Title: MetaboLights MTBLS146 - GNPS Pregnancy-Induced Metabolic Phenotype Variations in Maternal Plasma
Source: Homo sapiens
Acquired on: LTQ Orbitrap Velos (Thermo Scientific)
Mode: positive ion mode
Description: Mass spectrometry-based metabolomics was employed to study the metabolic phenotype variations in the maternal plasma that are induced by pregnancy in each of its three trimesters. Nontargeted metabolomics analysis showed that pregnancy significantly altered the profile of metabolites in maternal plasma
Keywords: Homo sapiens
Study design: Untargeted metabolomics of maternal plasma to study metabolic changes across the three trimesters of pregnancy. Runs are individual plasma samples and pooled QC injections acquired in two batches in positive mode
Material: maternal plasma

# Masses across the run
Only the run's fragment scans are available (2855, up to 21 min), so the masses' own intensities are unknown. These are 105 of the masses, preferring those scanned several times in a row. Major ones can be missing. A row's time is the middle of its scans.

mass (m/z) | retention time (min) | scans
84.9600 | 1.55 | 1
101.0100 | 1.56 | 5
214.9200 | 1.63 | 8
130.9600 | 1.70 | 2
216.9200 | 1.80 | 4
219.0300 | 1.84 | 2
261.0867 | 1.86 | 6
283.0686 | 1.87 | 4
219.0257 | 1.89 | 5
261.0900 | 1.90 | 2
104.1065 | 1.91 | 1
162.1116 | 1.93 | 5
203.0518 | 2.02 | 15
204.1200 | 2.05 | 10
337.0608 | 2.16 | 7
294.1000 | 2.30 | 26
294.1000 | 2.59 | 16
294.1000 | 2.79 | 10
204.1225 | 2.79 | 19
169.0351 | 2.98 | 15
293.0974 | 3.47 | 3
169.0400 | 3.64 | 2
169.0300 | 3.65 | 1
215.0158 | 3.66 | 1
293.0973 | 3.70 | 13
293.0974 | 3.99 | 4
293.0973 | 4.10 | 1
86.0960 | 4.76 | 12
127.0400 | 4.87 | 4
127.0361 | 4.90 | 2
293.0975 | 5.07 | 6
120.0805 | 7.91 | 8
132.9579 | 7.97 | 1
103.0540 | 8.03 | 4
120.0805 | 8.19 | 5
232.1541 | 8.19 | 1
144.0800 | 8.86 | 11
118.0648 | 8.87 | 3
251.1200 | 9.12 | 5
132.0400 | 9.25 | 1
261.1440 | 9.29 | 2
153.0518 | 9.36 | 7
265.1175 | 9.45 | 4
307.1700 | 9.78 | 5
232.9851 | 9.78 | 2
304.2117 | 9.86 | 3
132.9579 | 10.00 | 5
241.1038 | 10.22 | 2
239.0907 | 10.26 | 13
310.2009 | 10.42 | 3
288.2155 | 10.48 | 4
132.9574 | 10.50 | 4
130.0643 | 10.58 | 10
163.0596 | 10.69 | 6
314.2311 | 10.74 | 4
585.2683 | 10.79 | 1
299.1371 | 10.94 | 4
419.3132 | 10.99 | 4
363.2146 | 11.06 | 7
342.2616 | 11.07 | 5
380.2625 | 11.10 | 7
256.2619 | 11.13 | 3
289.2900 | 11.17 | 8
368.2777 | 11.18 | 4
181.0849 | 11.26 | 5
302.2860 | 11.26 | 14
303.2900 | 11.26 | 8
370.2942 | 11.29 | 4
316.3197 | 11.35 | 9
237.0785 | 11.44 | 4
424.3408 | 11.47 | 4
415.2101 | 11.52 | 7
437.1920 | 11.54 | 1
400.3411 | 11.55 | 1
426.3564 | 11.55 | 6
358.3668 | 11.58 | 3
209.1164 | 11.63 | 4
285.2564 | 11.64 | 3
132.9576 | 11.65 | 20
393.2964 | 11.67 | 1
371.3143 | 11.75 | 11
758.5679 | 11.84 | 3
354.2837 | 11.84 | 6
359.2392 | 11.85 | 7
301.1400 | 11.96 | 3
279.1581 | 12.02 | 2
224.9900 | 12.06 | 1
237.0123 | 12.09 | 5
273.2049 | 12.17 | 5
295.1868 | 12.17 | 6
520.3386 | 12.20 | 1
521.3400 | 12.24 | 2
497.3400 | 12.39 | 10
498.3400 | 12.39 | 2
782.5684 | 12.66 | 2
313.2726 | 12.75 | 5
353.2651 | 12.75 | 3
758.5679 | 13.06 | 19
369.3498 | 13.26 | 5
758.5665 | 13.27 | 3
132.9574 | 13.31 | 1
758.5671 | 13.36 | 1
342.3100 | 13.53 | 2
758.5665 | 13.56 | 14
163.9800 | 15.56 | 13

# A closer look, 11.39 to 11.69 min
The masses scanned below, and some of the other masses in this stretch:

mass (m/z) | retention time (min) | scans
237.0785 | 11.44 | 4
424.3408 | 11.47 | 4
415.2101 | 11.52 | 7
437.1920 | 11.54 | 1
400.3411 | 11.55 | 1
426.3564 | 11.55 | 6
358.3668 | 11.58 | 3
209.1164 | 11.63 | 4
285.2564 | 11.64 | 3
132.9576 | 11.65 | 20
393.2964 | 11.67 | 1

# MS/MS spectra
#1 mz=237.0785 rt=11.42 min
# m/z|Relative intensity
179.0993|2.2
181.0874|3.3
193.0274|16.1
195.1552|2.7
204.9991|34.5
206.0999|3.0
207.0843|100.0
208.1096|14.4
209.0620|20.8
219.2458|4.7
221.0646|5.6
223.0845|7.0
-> Reads as siloxane background ion. A better scan would help confirm this. Confidence 0.93.

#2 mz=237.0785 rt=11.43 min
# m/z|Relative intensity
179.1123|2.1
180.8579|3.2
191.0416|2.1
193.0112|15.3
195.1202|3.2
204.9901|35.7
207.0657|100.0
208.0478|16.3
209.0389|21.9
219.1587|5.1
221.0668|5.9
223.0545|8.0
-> Reads as siloxane background ion. A better scan would help confirm this. Confidence 0.93.

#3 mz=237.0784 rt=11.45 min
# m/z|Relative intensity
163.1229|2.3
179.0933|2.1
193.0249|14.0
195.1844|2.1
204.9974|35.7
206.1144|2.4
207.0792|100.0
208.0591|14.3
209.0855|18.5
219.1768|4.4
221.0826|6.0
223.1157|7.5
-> Reads as siloxane background ion. A better scan would help confirm this. Confidence 0.93.

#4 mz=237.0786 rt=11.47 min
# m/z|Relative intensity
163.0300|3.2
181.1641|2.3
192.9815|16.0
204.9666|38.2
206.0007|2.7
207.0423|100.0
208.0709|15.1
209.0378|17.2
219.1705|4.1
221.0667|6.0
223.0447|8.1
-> Reads as siloxane background ion. A better scan would help confirm this. Confidence 0.93.

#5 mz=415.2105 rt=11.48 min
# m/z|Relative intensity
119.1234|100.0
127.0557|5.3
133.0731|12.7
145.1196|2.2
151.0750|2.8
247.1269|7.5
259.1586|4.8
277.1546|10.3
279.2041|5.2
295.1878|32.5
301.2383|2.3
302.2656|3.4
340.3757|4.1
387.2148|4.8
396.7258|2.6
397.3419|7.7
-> Best ion formula, uncertain: C24H31O6+. A better scan would help confirm this. Much of the strong signal is not assigned to this ion.

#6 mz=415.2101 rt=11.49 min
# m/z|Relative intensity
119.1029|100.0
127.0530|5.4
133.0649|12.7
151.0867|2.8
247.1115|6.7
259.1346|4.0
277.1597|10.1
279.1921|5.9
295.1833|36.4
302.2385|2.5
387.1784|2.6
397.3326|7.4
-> Best ion formula, uncertain: C24H31O6+. A better scan would help confirm this. Much of the strong signal is not assigned to this ion.

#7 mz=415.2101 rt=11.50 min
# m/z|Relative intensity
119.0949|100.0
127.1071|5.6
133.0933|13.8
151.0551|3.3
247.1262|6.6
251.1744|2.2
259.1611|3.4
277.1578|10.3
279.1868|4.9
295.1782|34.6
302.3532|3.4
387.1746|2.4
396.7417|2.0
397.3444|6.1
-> Best ion formula, uncertain: C24H31O6+. A better scan would help confirm this. Much of the strong signal is not assigned to this ion.

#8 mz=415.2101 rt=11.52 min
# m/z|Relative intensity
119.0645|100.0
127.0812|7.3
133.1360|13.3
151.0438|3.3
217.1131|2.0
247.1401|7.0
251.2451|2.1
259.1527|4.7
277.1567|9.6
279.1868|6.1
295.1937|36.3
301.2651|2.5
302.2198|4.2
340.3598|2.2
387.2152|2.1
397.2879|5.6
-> Best ion formula, uncertain: C24H31O6+. A better scan would help confirm this. Much of the strong signal is not assigned to this ion.

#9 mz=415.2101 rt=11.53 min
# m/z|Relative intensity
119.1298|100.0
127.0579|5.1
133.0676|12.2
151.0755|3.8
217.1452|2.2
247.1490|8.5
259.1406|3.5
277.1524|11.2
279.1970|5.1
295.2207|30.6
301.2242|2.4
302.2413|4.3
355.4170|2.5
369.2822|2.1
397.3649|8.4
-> Best ion formula, uncertain: C24H31O6+. A better scan would help confirm this. Much of the strong signal is not assigned to this ion.

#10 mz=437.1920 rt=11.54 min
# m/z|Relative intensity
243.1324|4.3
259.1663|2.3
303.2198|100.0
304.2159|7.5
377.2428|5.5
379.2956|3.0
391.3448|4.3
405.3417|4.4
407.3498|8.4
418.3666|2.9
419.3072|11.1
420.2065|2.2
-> Best ion formula, uncertain: C24H30NaO6+. Another ion of the same compound would help confirm this. Much of the strong signal is not assigned to this ion.

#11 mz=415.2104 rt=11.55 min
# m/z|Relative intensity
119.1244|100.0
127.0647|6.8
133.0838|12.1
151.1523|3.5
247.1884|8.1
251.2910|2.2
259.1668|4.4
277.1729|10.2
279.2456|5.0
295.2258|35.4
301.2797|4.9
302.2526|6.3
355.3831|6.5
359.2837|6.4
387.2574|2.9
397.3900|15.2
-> Best ion formula, uncertain: C24H31O6+. A better scan would help confirm this. Much of the strong signal is not assigned to this ion.

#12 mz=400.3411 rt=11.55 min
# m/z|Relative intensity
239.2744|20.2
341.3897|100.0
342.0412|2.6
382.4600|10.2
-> Best ion formula, uncertain: C23H46NO4+. A better scan would help confirm this. Much of the strong signal is not assigned to this ion.

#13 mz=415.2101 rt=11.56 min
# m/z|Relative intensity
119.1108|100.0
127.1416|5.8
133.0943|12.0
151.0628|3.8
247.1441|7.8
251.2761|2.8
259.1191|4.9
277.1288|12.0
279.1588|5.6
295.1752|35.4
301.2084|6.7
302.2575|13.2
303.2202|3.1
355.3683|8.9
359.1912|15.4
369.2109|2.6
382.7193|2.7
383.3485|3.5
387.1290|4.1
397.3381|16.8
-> Best ion formula, uncertain: C24H31O6+. A better scan would help confirm this. Much of the strong signal is not assigned to this ion.

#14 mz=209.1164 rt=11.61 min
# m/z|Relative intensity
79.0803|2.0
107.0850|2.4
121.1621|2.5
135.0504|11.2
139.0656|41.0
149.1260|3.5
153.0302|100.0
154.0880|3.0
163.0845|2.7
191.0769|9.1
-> The ion is C12H17O3+. A better scan would help confirm this. Much of the strong signal is not assigned to this ion.

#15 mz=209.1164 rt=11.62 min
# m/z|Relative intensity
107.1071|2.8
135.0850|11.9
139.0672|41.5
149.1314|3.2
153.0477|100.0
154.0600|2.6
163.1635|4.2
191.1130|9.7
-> Best ion formula, uncertain: C12H17O3+. A better scan would help confirm this. Much of the strong signal is not assigned to this ion.

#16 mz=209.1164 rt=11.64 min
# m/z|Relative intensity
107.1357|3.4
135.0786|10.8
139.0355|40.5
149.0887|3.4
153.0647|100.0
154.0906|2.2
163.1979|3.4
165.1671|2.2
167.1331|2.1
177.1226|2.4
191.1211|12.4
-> The ion is C12H17O3+. A better scan would help confirm this. Much of the strong signal is not assigned to this ion.

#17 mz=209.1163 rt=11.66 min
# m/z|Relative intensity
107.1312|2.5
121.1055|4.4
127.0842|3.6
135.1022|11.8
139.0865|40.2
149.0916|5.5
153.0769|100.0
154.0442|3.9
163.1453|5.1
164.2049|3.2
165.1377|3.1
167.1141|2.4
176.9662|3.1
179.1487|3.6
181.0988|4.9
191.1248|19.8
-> The ion is C12H17O3+. A better scan would help confirm this. Much of the strong signal is not assigned to this ion.

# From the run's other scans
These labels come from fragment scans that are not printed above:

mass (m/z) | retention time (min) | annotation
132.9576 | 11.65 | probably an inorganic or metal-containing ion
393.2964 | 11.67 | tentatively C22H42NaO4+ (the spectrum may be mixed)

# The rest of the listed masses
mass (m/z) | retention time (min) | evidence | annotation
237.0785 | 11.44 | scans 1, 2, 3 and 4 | probably a siloxane background ion
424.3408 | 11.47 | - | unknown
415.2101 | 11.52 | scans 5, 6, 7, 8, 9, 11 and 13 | tentatively C24H31O6+ (the spectrum may be mixed)
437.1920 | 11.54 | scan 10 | tentatively C24H30NaO6+ (the spectrum may be mixed)
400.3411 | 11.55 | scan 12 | tentatively C23H46NO4+ (the spectrum may be mixed)
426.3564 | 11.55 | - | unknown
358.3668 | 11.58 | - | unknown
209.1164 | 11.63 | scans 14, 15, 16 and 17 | probably C12H17O3+ (the spectrum may be mixed)
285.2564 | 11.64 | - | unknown